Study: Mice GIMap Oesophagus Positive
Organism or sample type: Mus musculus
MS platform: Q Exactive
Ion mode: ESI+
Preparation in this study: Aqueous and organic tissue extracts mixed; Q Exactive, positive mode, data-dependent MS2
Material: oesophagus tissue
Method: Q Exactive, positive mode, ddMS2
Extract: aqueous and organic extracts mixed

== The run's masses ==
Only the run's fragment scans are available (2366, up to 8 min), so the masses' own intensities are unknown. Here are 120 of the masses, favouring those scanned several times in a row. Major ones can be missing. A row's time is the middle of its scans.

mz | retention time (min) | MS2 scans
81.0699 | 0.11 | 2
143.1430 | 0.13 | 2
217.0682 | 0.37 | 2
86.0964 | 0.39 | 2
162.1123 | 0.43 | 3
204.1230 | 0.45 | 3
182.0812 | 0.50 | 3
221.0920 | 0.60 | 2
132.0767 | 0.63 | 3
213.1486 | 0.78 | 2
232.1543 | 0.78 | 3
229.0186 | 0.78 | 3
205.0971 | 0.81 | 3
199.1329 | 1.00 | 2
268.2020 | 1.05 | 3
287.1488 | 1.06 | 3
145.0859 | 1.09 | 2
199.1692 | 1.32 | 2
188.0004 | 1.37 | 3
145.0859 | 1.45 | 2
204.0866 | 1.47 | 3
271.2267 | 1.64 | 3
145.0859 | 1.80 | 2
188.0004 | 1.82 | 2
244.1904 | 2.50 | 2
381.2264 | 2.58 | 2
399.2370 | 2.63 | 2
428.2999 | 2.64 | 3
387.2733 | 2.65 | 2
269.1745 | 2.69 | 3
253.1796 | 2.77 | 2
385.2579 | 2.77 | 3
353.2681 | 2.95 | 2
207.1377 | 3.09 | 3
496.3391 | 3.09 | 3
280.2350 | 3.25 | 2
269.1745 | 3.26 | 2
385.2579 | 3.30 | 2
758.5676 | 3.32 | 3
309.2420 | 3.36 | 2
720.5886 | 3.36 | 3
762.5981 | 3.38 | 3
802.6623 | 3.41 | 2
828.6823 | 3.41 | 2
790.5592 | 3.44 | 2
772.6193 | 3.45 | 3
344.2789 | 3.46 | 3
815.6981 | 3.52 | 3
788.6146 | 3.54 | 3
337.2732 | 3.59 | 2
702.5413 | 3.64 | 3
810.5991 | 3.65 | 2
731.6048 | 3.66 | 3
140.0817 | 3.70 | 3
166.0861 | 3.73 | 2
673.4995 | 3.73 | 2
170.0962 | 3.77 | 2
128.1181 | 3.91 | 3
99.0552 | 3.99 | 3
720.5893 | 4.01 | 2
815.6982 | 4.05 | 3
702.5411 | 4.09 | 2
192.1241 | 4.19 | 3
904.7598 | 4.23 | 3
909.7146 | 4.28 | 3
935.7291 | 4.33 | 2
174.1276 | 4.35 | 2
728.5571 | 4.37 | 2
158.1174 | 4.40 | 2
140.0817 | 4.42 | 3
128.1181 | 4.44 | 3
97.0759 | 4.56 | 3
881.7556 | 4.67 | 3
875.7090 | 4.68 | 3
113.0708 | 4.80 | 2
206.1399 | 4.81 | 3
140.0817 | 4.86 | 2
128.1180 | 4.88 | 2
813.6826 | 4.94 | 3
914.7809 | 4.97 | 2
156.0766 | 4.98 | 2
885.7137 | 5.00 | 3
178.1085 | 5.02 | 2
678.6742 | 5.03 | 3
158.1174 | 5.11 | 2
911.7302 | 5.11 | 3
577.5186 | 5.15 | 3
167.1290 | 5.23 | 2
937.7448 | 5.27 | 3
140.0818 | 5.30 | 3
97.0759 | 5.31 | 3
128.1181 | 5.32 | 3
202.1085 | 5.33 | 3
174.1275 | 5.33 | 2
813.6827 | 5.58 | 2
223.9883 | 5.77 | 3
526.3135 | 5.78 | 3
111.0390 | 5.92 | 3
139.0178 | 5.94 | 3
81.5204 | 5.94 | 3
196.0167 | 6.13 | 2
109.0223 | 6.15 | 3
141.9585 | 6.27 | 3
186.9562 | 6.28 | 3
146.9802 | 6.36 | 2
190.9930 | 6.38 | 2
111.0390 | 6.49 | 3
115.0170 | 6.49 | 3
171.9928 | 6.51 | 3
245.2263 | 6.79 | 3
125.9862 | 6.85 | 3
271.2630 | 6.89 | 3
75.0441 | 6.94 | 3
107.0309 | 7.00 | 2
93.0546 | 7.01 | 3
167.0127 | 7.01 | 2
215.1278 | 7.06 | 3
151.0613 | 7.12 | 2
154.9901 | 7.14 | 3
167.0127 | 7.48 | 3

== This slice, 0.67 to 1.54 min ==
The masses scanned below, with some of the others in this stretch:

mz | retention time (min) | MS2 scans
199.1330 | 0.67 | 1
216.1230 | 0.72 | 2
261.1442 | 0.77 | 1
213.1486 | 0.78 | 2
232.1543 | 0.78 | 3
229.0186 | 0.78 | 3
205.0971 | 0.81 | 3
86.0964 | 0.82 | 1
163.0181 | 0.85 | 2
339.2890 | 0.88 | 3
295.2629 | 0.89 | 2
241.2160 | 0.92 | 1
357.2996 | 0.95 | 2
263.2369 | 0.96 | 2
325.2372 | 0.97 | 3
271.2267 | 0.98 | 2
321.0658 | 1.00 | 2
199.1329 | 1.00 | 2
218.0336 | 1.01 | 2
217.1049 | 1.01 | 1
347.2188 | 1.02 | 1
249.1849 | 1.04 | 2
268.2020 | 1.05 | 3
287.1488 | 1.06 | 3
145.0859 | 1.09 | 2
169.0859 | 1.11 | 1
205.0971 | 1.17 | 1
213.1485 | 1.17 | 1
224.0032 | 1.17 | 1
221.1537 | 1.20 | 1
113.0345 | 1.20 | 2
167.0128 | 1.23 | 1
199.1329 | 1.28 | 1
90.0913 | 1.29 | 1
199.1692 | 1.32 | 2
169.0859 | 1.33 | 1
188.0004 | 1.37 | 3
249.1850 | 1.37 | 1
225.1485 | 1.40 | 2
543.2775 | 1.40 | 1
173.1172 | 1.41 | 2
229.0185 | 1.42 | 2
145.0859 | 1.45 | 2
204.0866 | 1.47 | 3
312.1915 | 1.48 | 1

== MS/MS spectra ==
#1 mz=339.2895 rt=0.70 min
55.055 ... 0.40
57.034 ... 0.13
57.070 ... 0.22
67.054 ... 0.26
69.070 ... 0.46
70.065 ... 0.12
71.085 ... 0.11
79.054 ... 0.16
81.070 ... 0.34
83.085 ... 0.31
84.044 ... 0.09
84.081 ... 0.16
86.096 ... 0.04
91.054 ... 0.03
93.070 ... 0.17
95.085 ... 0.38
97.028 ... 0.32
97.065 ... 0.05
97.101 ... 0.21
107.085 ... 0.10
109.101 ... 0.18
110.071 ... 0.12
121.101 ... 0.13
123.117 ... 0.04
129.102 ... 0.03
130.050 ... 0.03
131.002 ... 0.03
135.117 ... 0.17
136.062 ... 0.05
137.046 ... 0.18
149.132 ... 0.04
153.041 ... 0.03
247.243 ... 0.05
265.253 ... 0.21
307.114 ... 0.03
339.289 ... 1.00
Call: Low-mass fragments fit 149.132 C11H17+, 137.046 C5H5N4O+, 136.062 C5H6N5+, 135.117 C10H15+, 130.050 C5H8NO3+, 129.102 C6H13N2O+, 123.117 C9H15+, 110.071 C5H8N3+, 109.101 C8H13+, 107.085 C8H11+, 97.101 C7H13+, 97.065 C6H9O+, 97.028 C5H5O2+, 95.085 C7H11+, 93.070 C7H9+, 91.054 C7H7+, 86.096 C5H12N+, 84.081 C5H10N+, 84.044 C4H6NO+, 83.085 C6H11+, 81.070 C6H9+, 79.054 C6H7+, 71.085 C5H11+, 70.065 C4H8N+, 69.070 C5H9+, 67.054 C5H7+, 57.070 C4H9+, 57.034 C3H5O+, 55.055 C4H7+. Possible markers: 110.071 (histidine immonium), 84.081 (lysine or pipecolate immonium), 84.044 (glutamate or glutamine fragment).

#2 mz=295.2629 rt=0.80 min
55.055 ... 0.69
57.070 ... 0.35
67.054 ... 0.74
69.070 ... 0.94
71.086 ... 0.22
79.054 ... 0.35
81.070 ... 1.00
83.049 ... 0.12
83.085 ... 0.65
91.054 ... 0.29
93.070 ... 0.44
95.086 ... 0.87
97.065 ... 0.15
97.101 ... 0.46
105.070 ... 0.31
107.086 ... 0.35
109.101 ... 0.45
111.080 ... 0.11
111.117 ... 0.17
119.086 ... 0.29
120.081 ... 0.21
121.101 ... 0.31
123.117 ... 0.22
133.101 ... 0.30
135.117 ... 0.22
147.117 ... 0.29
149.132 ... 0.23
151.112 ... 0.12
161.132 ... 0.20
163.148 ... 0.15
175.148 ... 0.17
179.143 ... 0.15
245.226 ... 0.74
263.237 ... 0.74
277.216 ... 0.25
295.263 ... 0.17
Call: [M+H-H2O]+ of FA 18:1;O methyl ester, C19H36O3; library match, given at the level the spectrum supports. Belongs to fatty acid ester.
Fragment ions: 55.055 C4H7+; 57.070 C4H9+; 67.054 C5H7+; 69.070 C5H9+; 71.086 C5H11+; 79.054 C6H7+; 81.070 C6H9+; 83.085 C6H11+; 91.054 C7H7+; 93.070 C7H9+; 95.086 C7H11+; 97.065 C6H9O+; 97.101 C7H13+; 105.070 C8H9+; 107.086 C8H11+; 109.101 C8H13+; 111.080 C7H11O+; 111.117 C8H15+; 119.086 C9H11+; 123.117 C9H15+; 133.101 C10H13+; 135.117 C10H15+; 147.117 C11H15+; 149.132 C11H17+; 151.112 C10H15O+; 161.132 C12H17+; 163.148 C12H19+; 179.143 C12H19O+; 245.226 C18H29+; 263.237 C18H31O+ loss of CH4O; 295.263 C19H35O2+ precursor

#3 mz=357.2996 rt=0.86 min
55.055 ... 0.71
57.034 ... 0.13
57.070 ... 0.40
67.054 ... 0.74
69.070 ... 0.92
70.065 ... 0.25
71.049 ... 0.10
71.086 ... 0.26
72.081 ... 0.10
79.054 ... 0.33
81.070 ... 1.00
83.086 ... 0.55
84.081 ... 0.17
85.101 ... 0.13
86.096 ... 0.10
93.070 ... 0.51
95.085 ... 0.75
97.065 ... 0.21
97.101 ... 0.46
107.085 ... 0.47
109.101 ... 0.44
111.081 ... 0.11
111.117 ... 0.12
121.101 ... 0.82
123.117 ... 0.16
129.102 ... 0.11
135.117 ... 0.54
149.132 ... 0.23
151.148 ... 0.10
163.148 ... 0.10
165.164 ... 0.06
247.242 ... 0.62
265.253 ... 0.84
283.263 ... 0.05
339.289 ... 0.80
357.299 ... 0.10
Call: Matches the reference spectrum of MG 18:1: C21H40O4, ion [M+H]+. Compound class: monoacylglycerol.
Fragment ions: 55.055 C4H7+; 57.034 C3H5O+; 57.070 C4H9+; 67.054 C5H7+; 69.070 C5H9+; 71.086 C5H11+; 79.054 C6H7+; 81.070 C6H9+; 83.086 C6H11+; 85.101 C6H13+; 93.070 C7H9+; 95.085 C7H11+; 97.065 C6H9O+; 97.101 C7H13+; 107.085 C8H11+; 109.101 C8H13+; 111.081 C7H11O+; 111.117 C8H15+; 123.117 C9H15+; 135.117 C10H15+; 149.132 C11H17+; 151.148 C11H19+; 163.148 C12H19+; 165.164 C12H21+; 247.242 C18H31+; 265.253 C18H33O+ loss of C3H8O3; 283.263 C18H35O2+ loss of C3H6O2; 339.289 C21H39O3+ loss of H2O; 357.299 C21H41O4+ precursor

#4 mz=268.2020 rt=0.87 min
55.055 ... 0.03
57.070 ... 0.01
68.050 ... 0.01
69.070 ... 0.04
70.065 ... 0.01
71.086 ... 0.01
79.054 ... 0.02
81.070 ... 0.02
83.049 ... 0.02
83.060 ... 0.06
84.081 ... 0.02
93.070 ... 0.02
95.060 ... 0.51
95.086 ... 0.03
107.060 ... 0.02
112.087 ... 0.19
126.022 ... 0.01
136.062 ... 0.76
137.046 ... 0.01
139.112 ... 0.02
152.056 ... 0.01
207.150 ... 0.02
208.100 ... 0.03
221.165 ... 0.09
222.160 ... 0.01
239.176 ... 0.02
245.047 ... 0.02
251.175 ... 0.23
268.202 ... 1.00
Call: Ion formula probably C14H26N3O2+. A better scan would help confirm this. Confidence 0.80.
Fragment ions: 55.055 C4H7+; 69.070 C5H9+; 83.060 C4H7N2+; 95.060 C5H7N2+; 95.086 C7H11+; 112.087 C5H10N3+; 221.165 C13H21N2O+ loss of CH5NO; 251.175 C14H23N2O2+ loss of NH3; 268.202 C14H26N3O2+ precursor

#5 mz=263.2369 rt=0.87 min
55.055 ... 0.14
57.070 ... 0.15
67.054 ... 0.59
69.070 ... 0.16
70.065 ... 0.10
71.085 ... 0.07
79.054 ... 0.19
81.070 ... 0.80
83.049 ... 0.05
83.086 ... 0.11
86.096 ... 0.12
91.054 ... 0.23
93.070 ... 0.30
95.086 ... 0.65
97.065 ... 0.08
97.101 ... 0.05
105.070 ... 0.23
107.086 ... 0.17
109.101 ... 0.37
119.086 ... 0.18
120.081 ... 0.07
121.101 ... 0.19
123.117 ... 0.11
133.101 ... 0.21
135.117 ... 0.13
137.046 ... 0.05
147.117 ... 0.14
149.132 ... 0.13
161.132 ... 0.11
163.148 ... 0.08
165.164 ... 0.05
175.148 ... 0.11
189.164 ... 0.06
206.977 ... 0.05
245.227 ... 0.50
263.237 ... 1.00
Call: C18H32O2, seen as [M+H-H2O]+: FA 18:2. Double-bond position and branching are not determined. (fatty acid).
Fragment ions: 55.055 C4H7+; 57.070 C4H9+; 67.054 C5H7+; 69.070 C5H9+; 71.085 C5H11+; 79.054 C6H7+; 81.070 C6H9+; 83.049 C5H7O+; 83.086 C6H11+; 91.054 C7H7+; 93.070 C7H9+; 95.086 C7H11+; 97.065 C6H9O+; 97.101 C7H13+; 105.070 C8H9+; 107.086 C8H11+; 109.101 C8H13+; 119.086 C9H11+; 123.117 C9H15+; 133.101 C10H13+; 135.117 C10H15+; 147.117 C11H15+; 149.132 C11H17+; 161.132 C12H17+; 175.148 C13H19+ loss of C5H12O; 263.237 C18H31O+ precursor

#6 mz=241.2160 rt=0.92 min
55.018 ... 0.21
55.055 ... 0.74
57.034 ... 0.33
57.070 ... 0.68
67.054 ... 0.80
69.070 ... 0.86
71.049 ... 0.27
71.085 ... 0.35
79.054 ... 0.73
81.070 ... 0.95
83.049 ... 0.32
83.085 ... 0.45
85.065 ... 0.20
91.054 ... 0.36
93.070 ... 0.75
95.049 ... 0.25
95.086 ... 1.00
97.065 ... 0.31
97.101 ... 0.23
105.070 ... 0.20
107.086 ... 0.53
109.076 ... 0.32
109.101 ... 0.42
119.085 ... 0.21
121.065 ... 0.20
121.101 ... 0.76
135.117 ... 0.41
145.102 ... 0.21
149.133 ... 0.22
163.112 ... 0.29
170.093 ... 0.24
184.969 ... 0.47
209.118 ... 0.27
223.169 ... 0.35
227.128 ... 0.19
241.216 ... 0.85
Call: Composition C15H29O2+; not identified further. Confidence 1.00.
Fragment ions: 55.018 C3H3O+; 55.055 C4H7+; 57.034 C3H5O+; 57.070 C4H9+; 67.054 C5H7+; 69.070 C5H9+; 71.049 C4H7O+; 71.085 C5H11+; 79.054 C6H7+; 81.070 C6H9+; 83.049 C5H7O+; 83.085 C6H11+; 85.065 C5H9O+; 91.054 C7H7+; 93.070 C7H9+; 95.049 C6H7O+; 95.086 C7H11+; 97.065 C6H9O+; 97.101 C7H13+; 105.070 C8H9+; 107.086 C8H11+; 109.101 C8H13+; 119.085 C9H11+; 241.216 C15H29O2+ precursor

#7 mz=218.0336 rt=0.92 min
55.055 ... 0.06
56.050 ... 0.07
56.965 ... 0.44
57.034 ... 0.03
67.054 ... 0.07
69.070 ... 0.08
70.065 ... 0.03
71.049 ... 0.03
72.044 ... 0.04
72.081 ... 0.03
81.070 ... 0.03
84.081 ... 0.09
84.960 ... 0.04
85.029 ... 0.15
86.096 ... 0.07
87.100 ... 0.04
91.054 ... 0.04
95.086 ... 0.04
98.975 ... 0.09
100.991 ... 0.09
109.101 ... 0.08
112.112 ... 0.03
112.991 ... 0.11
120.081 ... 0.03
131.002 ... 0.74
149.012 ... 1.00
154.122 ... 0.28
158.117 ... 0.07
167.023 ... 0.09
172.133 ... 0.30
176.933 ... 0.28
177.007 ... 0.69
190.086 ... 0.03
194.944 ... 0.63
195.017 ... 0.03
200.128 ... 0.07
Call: Low-mass fragments fit 85.029 C4H5O2+, 69.070 C5H9+, 67.054 C5H7+, 56.050 C3H6N+, 55.055 C4H7+.

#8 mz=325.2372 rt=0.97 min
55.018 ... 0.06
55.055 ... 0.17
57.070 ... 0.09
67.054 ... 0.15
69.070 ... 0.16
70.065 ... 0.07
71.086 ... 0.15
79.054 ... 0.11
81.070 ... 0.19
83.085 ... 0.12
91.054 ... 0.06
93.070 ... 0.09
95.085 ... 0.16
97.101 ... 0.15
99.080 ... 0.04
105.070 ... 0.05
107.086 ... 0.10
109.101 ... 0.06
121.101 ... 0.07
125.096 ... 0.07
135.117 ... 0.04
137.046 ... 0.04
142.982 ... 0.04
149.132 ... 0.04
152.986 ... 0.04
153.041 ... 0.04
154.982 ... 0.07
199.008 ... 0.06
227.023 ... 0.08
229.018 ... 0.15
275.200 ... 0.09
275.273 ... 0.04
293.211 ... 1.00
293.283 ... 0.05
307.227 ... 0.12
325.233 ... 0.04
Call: Composition C19H33O4+; not identified further. Confidence 1.00.
Fragment ions: 55.018 C3H3O+; 55.055 C4H7+; 57.070 C4H9+; 67.054 C5H7+; 69.070 C5H9+; 71.086 C5H11+; 79.054 C6H7+; 81.070 C6H9+; 83.085 C6H11+; 91.054 C7H7+; 93.070 C7H9+; 95.085 C7H11+; 97.101 C7H13+; 105.070 C8H9+; 107.086 C8H11+; 109.101 C8H13+; 125.096 C8H13O+; 135.117 C10H15+; 275.200 C18H27O2+; 293.211 C18H29O3+ loss of CH4O; 307.227 C19H31O3+ loss of H2O

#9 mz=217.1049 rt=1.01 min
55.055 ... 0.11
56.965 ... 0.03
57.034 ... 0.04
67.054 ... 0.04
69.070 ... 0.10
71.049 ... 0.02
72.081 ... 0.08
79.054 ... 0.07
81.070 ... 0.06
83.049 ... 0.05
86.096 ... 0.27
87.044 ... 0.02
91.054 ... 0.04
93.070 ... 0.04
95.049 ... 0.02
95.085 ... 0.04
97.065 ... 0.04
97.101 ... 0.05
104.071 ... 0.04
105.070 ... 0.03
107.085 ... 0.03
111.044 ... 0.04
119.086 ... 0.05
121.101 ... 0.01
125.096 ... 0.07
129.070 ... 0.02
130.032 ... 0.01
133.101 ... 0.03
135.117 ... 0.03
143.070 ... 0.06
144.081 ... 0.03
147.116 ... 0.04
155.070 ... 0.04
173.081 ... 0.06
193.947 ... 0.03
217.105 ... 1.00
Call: Low-mass fragments fit 173.081 C8H13O4+, 143.070 C7H11O3+, 133.101 C10H13+, 129.070 C10H9+, 119.086 C9H11+, 107.085 C8H11+, 105.070 C8H9+, 95.049 C6H7O+, 93.070 C7H9+, 91.054 C7H7+, 86.096 C5H12N+, 81.070 C6H9+, 79.054 C6H7+, 72.081 C4H10N+, 67.054 C5H7+, 55.055 C4H7+. Possible markers: 91.054 (benzyl or tropylium), 86.096 (leucine or isoleucine immonium).

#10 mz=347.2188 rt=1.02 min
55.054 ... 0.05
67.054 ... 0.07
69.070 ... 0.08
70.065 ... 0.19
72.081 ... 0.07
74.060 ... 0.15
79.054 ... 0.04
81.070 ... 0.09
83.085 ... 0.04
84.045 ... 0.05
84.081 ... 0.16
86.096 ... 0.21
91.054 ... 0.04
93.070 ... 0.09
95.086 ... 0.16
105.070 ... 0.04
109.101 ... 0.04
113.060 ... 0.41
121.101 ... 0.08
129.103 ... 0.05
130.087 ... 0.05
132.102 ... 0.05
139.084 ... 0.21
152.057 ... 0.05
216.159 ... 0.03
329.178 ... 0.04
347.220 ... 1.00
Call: Low-mass fragments fit 132.102 C6H14NO2+, 129.103 C6H13N2O+, 113.060 C6H9O2+, 109.101 C8H13+, 105.070 C8H9+, 95.086 C7H11+, 93.070 C7H9+, 91.054 C7H7+, 86.096 C5H12N+, 84.081 C5H10N+, 84.045 C4H6NO+, 83.085 C6H11+, 81.070 C6H9+, 79.054 C6H7+, 74.060 C3H8NO+, 72.081 C4H10N+, 70.065 C4H8N+, 69.070 C5H9+, 67.054 C5H7+, 55.054 C4H7+. Possible markers: 86.096 (leucine or isoleucine immonium), 84.081 (lysine or pipecolate immonium), 70.065 (proline immonium).

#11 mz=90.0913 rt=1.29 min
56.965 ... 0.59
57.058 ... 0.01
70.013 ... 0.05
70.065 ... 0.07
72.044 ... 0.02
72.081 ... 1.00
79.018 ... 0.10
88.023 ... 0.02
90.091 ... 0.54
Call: Tentatively Dimethylethanolamine, CN(C)CCO or a related isomer (C4H11NO, [M+H]+). Confidence 0.51. Likely class: Organonitrogen compounds.
Fragment ions: 72.081 C4H10N+ loss of H2O; 90.091 C4H12NO+ precursor
Chance of each structure for C4H11NO [M+H]+: Dimethylethanolamine, CN(C)CCO 49%; other 51%

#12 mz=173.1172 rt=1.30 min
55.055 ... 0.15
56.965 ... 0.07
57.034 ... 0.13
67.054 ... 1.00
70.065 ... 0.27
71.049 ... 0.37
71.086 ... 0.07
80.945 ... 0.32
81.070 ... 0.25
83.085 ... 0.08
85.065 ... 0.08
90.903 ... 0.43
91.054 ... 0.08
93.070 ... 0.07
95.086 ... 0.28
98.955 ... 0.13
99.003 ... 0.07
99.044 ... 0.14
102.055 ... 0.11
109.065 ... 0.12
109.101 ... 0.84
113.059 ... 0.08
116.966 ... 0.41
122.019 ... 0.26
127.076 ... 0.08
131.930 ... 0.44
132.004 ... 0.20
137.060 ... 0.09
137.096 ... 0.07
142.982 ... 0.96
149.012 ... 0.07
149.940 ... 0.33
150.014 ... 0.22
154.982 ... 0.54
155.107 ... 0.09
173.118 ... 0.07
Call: Neutral losses: CH2O2 + H2O to 109.101. Low-mass fragments fit 155.107 C9H15O2+, 127.076 C7H11O2+, 113.059 C6H9O2+, 109.101 C8H13+, 102.055 C4H8NO2+, 99.044 C5H7O2+, 95.086 C7H11+, 85.065 C5H9O+, 83.085 C6H11+, 81.070 C6H9+, 71.086 C5H11+, 71.049 C4H7O+, 67.054 C5H7+, 57.034 C3H5O+, 55.055 C4H7+.

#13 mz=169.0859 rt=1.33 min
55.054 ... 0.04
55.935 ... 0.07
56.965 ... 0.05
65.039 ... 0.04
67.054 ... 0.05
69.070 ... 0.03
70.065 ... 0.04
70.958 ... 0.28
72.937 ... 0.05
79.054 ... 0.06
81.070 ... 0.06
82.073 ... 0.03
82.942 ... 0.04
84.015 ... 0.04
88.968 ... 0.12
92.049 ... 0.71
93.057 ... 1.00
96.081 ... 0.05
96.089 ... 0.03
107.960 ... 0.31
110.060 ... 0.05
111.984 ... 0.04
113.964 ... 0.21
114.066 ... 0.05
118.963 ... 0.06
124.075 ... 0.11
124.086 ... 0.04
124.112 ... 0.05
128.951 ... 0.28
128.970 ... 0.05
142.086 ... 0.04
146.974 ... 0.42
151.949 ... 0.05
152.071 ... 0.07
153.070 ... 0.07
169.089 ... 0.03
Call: Low-mass fragments fit 124.075 C7H10NO+, 92.049 C6H6N+, 81.070 C6H9+, 79.054 C6H7+, 67.054 C5H7+.

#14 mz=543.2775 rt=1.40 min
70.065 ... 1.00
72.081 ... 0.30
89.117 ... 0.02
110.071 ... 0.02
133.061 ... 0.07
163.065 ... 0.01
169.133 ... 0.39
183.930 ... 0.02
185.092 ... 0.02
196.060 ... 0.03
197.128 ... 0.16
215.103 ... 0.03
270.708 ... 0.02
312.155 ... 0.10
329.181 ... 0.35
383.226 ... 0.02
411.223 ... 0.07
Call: Ion C23H39N6O9+, likely [M+H]+ of C23H38N6O9; structure open. Confidence 0.99. Likely class: Polypeptides.
Fragment ions: 70.065 C4H8N+; 72.081 C4H10N+; 133.061 C4H9N2O3+; 169.133 C9H17N2O+; 197.128 C10H17N2O2+; 312.155 C14H22N3O5+; 411.223 C19H31N4O6+
Chance of each structure for C23H38N6O9 [M+H]+: CC(C)C(N)C(=O)NC(CC(=O)O)C(=O)N1CCCC1C(=O)NC(C(=O)NC(CC(N)=O)C(=O)O)C(C)C (in silico) 20%; other 80%

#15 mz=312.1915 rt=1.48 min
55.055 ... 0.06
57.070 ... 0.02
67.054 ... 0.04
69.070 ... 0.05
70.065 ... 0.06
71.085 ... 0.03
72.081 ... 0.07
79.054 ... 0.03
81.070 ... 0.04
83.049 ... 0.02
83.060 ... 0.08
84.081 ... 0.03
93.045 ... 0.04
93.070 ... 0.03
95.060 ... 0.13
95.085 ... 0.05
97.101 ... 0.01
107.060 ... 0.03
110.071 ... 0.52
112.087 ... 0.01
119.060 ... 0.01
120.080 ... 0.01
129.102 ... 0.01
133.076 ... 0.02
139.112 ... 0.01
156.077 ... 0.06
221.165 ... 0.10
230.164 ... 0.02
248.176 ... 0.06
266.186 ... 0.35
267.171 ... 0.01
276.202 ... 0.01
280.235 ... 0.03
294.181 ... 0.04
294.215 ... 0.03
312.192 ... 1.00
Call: Level 3: related to the [M+H]+ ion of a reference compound, CCCCCCCCC(=O)NC(Cc1c[nH]cn1)C(=O)O, with +O (+15.9949 Da). Likely C15H25N3O4, observed as [M+H]+. The link is tentative.
Fragment ions: 55.055 C4H7+; 70.065 C4H8N+; 72.081 C4H10N+; 81.070 C6H9+; 83.060 C4H7N2+; 84.081 C5H10N+; 93.045 C5H5N2+; 95.060 C5H7N2+; 110.071 C5H8N3+; 112.087 C5H10N3+; 120.080 C8H10N+; 129.102 C6H13N2O+; 139.112 C9H15O+; 156.077 C6H10N3O2+; 248.176 C14H22N3O+ loss of CH2O2 + H2O; 266.186 C14H24N3O2+ loss of CH2O2; 267.171 C14H23N2O3+ loss of CH3NO; 312.192 C15H26N3O4+ precursor

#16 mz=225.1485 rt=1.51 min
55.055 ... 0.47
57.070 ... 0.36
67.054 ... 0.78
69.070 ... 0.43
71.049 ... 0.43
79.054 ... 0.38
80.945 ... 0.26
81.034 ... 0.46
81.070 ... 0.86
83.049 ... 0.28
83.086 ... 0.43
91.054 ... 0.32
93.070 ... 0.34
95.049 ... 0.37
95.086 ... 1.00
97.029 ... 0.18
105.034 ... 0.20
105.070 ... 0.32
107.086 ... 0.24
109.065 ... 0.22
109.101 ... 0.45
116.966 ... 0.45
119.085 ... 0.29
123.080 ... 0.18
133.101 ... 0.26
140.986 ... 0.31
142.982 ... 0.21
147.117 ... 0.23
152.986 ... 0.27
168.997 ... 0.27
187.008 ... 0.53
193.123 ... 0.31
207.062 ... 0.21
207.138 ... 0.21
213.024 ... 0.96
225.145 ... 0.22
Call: Ion C13H21O3+, likely [M+H]+ of C13H20O3; structure open. Confidence 0.92.
Fragment ions: 55.055 C4H7+; 57.070 C4H9+; 67.054 C5H7+; 69.070 C5H9+; 71.049 C4H7O+; 79.054 C6H7+; 81.034 C5H5O+; 81.070 C6H9+; 83.049 C5H7O+; 83.086 C6H11+; 91.054 C7H7+; 93.070 C7H9+; 95.049 C6H7O+; 95.086 C7H11+; 97.029 C5H5O2+; 105.034 C7H5O+; 105.070 C8H9+; 107.086 C8H11+; 109.065 C7H9O+; 109.101 C8H13+; 119.085 C9H11+; 123.080 C8H11O+; 133.101 C10H13+ loss of C3H8O3; 147.117 C11H15+ loss of C2H6O3; 193.123 C12H17O2+ loss of CH4O; 207.138 C13H19O2+ loss of H2O

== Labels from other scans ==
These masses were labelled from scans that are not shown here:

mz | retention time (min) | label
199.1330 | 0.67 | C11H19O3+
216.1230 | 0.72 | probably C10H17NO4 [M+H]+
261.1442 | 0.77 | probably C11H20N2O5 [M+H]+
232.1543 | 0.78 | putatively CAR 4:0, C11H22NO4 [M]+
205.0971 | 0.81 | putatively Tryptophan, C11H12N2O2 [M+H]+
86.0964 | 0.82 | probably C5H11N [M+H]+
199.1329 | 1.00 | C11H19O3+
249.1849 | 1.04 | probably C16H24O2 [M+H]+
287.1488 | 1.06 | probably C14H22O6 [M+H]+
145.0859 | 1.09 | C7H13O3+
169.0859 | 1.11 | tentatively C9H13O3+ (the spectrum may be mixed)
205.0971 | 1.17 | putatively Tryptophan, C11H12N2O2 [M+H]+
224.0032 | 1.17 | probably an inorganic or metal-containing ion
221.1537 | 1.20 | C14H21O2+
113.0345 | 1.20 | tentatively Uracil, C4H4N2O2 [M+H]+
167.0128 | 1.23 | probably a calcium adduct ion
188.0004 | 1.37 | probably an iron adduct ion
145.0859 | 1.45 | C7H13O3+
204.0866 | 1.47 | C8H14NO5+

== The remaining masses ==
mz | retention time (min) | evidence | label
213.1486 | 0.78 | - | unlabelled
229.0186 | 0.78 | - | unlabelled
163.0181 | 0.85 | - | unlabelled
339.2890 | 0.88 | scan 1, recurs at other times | unlabelled (perhaps background, or a peak's tail)
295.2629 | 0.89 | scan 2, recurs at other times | putatively FA 18:1;O methyl ester, C19H36O3 [M+H-H2O]+ (perhaps background, or a peak's tail)
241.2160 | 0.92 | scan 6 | C15H29O2+
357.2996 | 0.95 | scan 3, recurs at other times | putatively MG 18:1, C21H40O4 [M+H]+ (perhaps background, or a peak's tail)
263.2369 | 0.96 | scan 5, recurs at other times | putatively FA 18:2, C18H32O2 [M+H-H2O]+ (perhaps background, or a peak's tail)
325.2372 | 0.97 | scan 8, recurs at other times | C19H33O4+ (perhaps background, or a peak's tail)
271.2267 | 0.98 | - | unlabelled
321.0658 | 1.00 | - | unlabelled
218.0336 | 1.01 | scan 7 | unlabelled
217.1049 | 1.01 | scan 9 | unlabelled
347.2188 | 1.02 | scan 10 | unlabelled
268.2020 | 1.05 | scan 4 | tentatively C14H26N3O2+
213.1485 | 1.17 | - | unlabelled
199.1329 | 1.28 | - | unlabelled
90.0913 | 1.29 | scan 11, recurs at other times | tentatively Dimethylethanolamine or an isomer, C4H11NO [M+H]+ (perhaps background, or a peak's tail)
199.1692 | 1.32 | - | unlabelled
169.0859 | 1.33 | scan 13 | unlabelled
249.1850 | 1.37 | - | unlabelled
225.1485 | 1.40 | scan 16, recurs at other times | probably C13H20O3 [M+H]+ (perhaps background, or a peak's tail)
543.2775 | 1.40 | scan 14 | probably C23H38N6O9 [M+H]+
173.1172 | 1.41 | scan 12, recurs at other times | unlabelled (perhaps background, or a peak's tail)
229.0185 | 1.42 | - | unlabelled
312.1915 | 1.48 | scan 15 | probably C15H25N3O4 [M+H]+